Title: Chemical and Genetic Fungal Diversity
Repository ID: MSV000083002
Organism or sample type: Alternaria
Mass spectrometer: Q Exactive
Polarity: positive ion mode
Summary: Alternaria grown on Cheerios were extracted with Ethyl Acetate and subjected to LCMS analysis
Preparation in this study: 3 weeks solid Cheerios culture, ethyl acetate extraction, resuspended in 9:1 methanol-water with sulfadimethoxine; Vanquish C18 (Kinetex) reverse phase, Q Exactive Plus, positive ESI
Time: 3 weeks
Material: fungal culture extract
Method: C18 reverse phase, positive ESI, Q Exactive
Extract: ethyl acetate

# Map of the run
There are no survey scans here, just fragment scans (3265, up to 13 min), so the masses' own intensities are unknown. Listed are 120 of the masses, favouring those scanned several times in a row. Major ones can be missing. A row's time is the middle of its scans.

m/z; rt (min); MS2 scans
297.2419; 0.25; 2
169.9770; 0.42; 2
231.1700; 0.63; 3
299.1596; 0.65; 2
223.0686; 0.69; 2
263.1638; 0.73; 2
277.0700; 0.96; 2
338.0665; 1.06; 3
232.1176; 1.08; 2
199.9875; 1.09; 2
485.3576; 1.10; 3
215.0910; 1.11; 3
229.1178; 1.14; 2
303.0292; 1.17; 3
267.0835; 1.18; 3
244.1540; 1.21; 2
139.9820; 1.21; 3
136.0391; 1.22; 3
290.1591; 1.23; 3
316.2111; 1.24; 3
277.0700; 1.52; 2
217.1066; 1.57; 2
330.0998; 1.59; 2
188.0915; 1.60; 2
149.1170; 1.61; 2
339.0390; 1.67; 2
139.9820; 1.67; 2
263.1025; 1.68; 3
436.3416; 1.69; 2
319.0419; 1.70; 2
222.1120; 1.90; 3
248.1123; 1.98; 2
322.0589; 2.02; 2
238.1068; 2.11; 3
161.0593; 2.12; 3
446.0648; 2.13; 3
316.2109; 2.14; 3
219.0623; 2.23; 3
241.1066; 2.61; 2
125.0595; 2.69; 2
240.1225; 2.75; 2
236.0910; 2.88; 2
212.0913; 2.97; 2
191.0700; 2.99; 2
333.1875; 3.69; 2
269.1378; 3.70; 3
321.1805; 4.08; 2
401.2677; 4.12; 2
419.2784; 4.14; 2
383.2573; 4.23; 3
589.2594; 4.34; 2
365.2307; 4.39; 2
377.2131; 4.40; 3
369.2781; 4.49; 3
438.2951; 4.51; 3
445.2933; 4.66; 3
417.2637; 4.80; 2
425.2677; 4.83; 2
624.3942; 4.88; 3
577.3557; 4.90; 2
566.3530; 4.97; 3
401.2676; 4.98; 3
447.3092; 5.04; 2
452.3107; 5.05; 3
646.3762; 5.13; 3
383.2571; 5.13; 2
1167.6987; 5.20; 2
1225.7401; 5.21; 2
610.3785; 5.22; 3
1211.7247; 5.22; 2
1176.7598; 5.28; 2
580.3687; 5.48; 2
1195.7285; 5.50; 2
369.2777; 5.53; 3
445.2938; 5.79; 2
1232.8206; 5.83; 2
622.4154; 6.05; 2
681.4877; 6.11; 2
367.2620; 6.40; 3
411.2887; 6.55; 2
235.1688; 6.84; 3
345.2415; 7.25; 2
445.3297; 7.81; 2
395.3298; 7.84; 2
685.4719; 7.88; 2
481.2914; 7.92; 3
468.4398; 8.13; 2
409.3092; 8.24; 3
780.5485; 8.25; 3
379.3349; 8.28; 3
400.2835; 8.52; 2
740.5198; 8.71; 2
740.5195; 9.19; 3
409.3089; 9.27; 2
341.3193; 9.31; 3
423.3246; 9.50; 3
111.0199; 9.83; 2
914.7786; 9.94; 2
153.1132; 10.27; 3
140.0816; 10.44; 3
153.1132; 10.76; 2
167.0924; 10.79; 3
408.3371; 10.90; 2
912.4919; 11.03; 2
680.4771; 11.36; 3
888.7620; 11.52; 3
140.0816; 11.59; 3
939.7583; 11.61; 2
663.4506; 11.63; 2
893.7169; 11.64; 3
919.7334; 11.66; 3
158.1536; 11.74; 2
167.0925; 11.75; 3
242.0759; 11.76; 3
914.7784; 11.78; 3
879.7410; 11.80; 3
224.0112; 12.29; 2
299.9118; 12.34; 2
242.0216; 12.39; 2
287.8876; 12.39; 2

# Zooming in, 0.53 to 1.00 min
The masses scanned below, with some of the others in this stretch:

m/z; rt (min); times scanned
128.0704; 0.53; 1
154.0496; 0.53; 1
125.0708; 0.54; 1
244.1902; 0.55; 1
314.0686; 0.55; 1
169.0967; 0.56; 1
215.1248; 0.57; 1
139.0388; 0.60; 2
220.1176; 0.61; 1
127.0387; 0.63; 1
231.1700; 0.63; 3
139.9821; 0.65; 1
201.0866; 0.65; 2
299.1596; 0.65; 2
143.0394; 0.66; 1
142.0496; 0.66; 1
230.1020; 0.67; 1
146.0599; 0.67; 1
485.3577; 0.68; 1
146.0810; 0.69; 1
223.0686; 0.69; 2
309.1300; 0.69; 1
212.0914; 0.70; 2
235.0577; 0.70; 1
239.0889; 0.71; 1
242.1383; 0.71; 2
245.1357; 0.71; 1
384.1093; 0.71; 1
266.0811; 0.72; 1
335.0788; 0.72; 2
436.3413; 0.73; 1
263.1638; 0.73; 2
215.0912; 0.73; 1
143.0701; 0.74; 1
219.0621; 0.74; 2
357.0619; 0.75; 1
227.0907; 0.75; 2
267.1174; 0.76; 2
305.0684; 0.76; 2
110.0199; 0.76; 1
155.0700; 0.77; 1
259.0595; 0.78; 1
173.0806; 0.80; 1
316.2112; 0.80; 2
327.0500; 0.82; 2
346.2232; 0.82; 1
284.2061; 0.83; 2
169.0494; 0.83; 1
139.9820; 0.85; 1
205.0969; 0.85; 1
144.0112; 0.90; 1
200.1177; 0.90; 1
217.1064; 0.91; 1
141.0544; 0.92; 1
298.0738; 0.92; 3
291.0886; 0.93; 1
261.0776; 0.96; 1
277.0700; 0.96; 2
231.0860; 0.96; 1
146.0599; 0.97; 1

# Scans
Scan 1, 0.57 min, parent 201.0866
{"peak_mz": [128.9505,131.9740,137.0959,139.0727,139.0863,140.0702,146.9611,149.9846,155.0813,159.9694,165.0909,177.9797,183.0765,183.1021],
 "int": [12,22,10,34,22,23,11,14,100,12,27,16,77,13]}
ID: Ion C8H13N2O4+, likely [M+H]+ of C8H12N2O4; structure open. Confidence 0.75.
Assigned peaks: 183.0765 C8H11N2O3+; 155.0813 C7H11N2O2+; 140.0702 C7H10NO2+; 139.0863 C7H11N2O+

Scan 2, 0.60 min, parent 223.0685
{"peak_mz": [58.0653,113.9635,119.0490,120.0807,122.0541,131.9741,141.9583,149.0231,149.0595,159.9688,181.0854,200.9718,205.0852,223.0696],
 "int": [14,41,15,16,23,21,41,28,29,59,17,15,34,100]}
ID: Appears at about the same time as scan 1, and together they fit one molecule, C8H12N2O4, as [M+H]+ there and [M+Na]+ here. That would make the ion C8H12N2NaO4+.

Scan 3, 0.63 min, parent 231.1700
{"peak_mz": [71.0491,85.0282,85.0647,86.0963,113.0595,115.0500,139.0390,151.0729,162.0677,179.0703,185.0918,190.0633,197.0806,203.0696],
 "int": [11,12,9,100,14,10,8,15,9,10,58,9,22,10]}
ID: Tentatively ValylIsoleucine, CCC(C)C(NC(=O)C(N)C(C)C)C(=O)O or a related isomer (C11H22N2O3, [M+H]+). Confidence 0.56. Class: Carboxylic acids and derivatives.
Assigned peaks: 115.0500 C4H7N2O2+; 113.0595 C6H9O2+; 86.0963 C5H12N+; 85.0647 C5H9O+; 85.0282 C4H5O2+; 71.0491 C4H7O+

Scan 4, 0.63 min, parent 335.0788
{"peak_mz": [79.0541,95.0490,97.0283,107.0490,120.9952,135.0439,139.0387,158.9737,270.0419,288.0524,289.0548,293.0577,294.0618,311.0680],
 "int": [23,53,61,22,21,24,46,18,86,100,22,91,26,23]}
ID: Reads as metal adduct ion. Confidence 0.52.

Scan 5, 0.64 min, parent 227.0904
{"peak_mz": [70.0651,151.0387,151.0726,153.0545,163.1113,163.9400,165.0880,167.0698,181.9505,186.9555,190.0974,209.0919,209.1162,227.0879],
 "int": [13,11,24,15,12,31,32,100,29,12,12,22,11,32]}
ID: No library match. No confident formula. Mass differences fit C2H4O2 to 167.0698. Small ions: 153.0545 C8H9O3+, 70.0651 C4H8N+.

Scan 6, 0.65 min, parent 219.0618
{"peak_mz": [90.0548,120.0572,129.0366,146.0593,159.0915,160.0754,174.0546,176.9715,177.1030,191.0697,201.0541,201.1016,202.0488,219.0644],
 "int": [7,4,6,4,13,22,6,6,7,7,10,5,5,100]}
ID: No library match. No confident formula. Small ions: 90.0548 C3H8NO2+.

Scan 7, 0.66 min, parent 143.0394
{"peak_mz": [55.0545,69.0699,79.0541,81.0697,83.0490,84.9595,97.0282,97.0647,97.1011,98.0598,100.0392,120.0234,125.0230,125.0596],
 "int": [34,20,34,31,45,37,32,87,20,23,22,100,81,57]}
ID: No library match. No confident formula. Small ions: 98.0598 C5H8NO+, 97.0647 C6H9O+, 83.0490 C5H7O+, 81.0697 C6H9+, 79.0541 C6H7+, 69.0699 C5H9+.

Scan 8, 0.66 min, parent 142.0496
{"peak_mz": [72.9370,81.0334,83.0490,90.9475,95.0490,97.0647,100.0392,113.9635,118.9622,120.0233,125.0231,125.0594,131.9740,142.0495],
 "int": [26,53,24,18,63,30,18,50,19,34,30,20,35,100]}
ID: Composition C6H8NO3+; not identified further.

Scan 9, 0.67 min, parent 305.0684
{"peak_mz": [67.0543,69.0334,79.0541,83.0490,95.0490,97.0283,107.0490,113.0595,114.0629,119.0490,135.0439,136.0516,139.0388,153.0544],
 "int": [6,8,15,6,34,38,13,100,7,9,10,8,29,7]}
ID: Best ion formula, uncertain: C12H17O7S+. Another ion of the same compound would help confirm this. Confidence 0.73.
Assigned peaks: 153.0544 C8H9O3+; 139.0388 C7H7O3+; 135.0439 C8H7O2+; 119.0490 C8H7O+; 113.0595 C6H9O2+; 107.0490 C7H7O+; 97.0283 C5H5O2+; 95.0490 C6H7O+; 83.0490 C5H7O+; 79.0541 C6H7+; 69.0334 C4H5O+; 67.0543 C5H7+

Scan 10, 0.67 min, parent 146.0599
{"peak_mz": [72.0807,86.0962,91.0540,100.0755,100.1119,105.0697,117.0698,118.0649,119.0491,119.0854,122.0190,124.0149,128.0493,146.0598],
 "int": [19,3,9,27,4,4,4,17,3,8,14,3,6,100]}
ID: Best ion formula, uncertain: C9H8NO+.

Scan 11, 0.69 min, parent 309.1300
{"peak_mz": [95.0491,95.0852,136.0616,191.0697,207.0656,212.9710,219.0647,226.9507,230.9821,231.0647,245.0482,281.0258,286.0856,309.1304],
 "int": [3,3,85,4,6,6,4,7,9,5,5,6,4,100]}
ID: Ion C12H17N6O4+, likely [M+H]+ of C12H16N6O4; structure open. A better scan would help confirm this. Confidence 0.74.
Assigned peaks: 309.1304 C12H17N6O4+ precursor; 136.0616 C5H6N5+; 95.0491 C6H7O+
Structure candidates for C12H16N6O4 [M+H]+, most likely first: NECA, CCNC(=O)C1OC(n2cnc3c(N)ncnc32)C(O)C1O: 0.22; not listed: 0.78

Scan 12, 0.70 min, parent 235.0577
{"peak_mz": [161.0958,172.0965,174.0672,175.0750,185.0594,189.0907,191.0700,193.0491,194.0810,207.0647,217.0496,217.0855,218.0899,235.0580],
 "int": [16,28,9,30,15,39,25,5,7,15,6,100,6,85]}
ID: Best ion formula, uncertain: C10H12NaO5+. Another ion of the same compound would help confirm this. Some main peaks are unassigned, so the spectrum may be mixed.

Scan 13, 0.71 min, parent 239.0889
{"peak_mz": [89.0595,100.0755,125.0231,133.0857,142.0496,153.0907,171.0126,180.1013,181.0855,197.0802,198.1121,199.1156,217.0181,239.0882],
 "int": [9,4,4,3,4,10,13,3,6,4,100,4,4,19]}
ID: Best ion formula, uncertain: C10H16NaO5+. Another ion of the same compound would help confirm this. Some main peaks are unassigned, so the spectrum may be mixed.

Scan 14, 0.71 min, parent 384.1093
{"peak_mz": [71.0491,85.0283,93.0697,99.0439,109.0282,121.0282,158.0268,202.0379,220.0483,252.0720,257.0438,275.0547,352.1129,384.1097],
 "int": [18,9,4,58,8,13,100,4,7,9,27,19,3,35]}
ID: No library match. No confident formula. Small ions: 109.0282 C6H5O2+, 99.0439 C5H7O2+, 85.0283 C4H5O2+, 71.0491 C4H7O+.

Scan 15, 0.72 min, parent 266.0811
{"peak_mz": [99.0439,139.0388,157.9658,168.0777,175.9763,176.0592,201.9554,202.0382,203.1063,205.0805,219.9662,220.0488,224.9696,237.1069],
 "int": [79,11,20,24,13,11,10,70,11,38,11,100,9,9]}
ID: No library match. No confident formula. Small ions: 99.0439 C5H7O2+.

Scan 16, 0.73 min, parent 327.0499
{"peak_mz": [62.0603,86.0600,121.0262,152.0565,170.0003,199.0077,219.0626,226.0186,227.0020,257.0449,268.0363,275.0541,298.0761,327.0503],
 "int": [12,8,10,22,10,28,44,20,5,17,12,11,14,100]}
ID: Composition C12H16NaO7S+; not identified further. A better scan would help confirm this.

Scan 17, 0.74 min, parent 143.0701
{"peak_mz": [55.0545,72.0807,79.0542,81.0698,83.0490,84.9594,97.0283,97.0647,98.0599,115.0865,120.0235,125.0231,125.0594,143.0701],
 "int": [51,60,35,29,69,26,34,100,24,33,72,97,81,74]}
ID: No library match. No confident formula. Mass differences fit H2O to 125.0594, CH2O2 to 97.0647, C2H4O2 to 83.0490, CH2O2 + H2O to 79.0542. Small ions: 125.0594 C7H9O2+, 98.0599 C5H8NO+, 97.0647 C6H9O+, 97.0283 C5H5O2+, 83.0490 C5H7O+, 81.0698 C6H9+, 79.0542 C6H7+, 55.0545 C4H7+.

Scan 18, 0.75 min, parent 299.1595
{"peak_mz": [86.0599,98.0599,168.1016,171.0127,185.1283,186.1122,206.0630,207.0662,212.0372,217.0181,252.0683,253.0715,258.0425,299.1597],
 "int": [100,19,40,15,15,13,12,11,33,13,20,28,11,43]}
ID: Best ion formula, uncertain: C14H23N2O5+. Confidence 0.56.
Assigned peaks: 299.1597 C14H23N2O5+ precursor; 186.1122 C9H16NO3+; 185.1283 C9H17N2O2+; 168.1016 C9H14NO2+; 98.0599 C5H8NO+; 86.0599 C4H8NO+

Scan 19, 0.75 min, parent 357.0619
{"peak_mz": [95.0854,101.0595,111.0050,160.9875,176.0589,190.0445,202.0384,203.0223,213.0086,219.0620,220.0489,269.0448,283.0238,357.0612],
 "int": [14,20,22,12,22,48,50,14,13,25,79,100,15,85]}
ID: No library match. No confident formula. Small ions: 101.0595 C5H9O2+, 95.0854 C7H11+.

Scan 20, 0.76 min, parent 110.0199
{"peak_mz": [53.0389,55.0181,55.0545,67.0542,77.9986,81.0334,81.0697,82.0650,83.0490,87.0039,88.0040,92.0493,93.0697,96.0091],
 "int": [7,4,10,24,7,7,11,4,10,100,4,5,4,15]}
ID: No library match. No confident formula.

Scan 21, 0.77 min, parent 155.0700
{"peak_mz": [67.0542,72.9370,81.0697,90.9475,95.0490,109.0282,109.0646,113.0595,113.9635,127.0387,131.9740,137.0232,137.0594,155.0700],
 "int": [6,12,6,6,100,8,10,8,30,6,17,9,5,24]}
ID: Composition C8H11O3+; not identified further. Confidence 0.99.
Assigned peaks: 155.0700 C8H11O3+ precursor; 137.0594 C8H9O2+; 127.0387 C6H7O3+; 113.0595 C6H9O2+; 109.0646 C7H9O+; 109.0282 C6H5O2+; 95.0490 C6H7O+; 81.0697 C6H9+; 67.0542 C5H7+

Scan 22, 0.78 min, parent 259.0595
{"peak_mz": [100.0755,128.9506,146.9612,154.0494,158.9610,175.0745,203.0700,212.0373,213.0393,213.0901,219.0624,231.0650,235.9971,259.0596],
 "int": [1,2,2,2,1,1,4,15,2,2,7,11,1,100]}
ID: Best ion formula, uncertain: C14H11O5+.

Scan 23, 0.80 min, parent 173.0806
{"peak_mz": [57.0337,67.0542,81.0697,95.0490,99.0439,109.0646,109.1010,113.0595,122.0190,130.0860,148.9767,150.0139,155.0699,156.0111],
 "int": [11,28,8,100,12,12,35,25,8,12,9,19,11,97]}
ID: Composition C8H13O4+; not identified further. Confidence 1.00.
Assigned peaks: 155.0699 C8H11O3+; 113.0595 C6H9O2+; 109.0646 C7H9O+; 99.0439 C5H7O2+; 95.0490 C6H7O+; 81.0697 C6H9+; 67.0542 C5H7+; 57.0337 C3H5O+

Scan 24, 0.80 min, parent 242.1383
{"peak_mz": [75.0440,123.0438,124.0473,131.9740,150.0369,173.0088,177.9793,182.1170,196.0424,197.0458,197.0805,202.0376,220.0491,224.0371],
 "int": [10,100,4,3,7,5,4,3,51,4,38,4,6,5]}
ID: Ion C12H20NO4+, likely [M+NH4]+ of C12H16O4; structure open. Confidence 0.78.
Assigned peaks: 197.0805 C10H13O4+; 123.0438 C7H7O2+; 75.0440 C3H7O2+

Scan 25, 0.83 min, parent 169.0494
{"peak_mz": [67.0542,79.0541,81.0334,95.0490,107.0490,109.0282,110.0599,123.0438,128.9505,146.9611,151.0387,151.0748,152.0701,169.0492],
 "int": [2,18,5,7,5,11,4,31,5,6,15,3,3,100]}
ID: Composition C8H9O4+; not identified further. Confidence 1.00.
Assigned peaks: 169.0492 C8H9O4+ precursor; 151.0387 C8H7O3+; 123.0438 C7H7O2+; 109.0282 C6H5O2+; 107.0490 C7H7O+; 95.0490 C6H7O+; 81.0334 C5H5O+; 79.0541 C6H7+; 67.0542 C5H7+

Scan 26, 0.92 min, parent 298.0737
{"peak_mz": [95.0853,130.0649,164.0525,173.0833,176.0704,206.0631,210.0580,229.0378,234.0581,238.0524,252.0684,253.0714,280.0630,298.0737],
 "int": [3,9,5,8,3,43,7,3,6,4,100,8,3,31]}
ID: Ion C13H16NO5S+, likely [M+H]+ of C13H15NO5S; structure open. Confidence 0.91.
Assigned peaks: 298.0737 C13H16NO5S+ precursor; 252.0684 C12H14NO3S+; 234.0581 C12H12NO2S+; 210.0580 C10H12NO2S+; 206.0631 C11H12NOS+; 164.0525 C9H10NS+; 130.0649 C9H8N+

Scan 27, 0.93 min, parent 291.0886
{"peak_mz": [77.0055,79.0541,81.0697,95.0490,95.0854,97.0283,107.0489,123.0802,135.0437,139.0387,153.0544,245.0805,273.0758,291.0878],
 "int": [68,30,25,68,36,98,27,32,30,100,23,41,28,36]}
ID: Ion C12H19O6S+, likely [M+H]+ of C12H18O6S; structure open. Confidence 0.76.
Assigned peaks: 291.0878 C12H19O6S+ precursor; 153.0544 C8H9O3+; 139.0387 C7H7O3+; 135.0437 C8H7O2+; 123.0802 C8H11O+; 107.0489 C7H7O+; 97.0283 C5H5O2+; 95.0854 C7H11+; 95.0490 C6H7O+; 81.0697 C6H9+; 79.0541 C6H7+; 77.0055 C2H5OS+

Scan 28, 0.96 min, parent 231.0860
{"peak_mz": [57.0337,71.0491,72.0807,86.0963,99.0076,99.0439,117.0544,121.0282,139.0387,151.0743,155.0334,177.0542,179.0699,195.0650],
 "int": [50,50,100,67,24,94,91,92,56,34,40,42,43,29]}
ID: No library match. No confident formula. Mass differences fit 2 H2O to 195.0650, 3 H2O to 177.0542, C5H8O4 to 99.0439. Small ions: 139.0387 C7H7O3+, 117.0544 C5H9O3+, 99.0439 C5H7O2+, 99.0076 C4H3O3+, 72.0807 C4H10N+, 71.0491 C4H7O+, 57.0337 C3H5O+.

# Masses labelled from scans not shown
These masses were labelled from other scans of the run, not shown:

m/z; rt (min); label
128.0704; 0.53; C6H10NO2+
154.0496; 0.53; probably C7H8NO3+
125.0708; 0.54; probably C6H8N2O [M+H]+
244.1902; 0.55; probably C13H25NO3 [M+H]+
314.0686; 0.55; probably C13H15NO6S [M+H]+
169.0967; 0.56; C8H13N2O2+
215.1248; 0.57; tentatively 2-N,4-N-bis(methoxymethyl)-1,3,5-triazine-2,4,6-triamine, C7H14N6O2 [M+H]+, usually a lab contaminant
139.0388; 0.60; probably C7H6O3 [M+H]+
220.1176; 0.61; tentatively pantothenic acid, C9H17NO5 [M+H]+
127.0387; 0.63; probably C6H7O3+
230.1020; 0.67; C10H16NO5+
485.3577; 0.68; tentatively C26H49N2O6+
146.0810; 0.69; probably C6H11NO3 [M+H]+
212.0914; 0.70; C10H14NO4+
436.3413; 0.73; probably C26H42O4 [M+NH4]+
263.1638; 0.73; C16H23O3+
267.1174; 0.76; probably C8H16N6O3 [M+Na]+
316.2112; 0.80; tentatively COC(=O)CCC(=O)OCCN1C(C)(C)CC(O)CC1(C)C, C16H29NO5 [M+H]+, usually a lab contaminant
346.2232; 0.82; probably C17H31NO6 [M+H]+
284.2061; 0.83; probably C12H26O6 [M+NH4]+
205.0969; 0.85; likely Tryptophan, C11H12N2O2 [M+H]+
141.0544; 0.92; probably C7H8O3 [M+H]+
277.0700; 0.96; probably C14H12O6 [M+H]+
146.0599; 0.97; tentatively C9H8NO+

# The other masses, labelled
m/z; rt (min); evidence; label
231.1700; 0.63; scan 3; tentatively ValylIsoleucine or an isomer, C11H22N2O3 [M+H]+
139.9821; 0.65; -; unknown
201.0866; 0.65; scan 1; probably C8H12N2O4 [M+H]+
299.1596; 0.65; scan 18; tentatively C14H23N2O5+
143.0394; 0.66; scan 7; unknown
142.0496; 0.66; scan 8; probably C6H8NO3+
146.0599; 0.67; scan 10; tentatively C9H8NO+
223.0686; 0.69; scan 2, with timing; probably [M+Na]+ of the molecule that gives 201.0866 (C8H12N2O4)
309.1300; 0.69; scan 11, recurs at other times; probably C12H16N6O4 [M+H]+ (perhaps background, or a peak's tail)
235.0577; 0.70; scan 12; tentatively C10H12NaO5+ (the spectrum may be mixed)
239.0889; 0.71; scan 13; tentatively C10H16NaO5+ (the spectrum may be mixed)
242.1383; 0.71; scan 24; probably C12H16O4 [M+NH4]+
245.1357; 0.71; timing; probably [M+H]+ of the molecule that gives 267.1174 (C8H16N6O3)
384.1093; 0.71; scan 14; unknown
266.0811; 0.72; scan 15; unknown
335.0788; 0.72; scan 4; probably a metal adduct ion
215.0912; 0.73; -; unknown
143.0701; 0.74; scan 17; unknown
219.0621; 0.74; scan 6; unknown
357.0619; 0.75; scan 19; unknown
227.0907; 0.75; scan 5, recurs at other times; unknown (perhaps background, or a peak's tail)
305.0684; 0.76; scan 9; tentatively C12H17O7S+
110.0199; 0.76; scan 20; unknown
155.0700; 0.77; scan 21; C8H11O3+
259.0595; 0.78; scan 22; tentatively C14H11O5+
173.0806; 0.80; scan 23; C8H13O4+
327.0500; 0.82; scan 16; probably C12H16NaO7S+
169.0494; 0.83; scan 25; C8H9O4+
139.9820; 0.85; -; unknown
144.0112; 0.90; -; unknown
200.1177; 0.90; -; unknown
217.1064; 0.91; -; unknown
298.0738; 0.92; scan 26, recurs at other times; probably C13H15NO5S [M+H]+ (perhaps background, or a peak's tail)
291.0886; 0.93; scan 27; probably C12H18O6S [M+H]+
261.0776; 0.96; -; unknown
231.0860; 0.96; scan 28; unknown

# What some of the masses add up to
- At 0.65 min, 2 masses probably come from one molecule, C8H12N2O4: 201.0866 [M+H]+ and 223.0686 [M+Na]+.
- At 0.76 min, 2 masses probably come from one molecule, C8H16N6O3: 267.1174 [M+Na]+ and 245.1357 [M+H]+.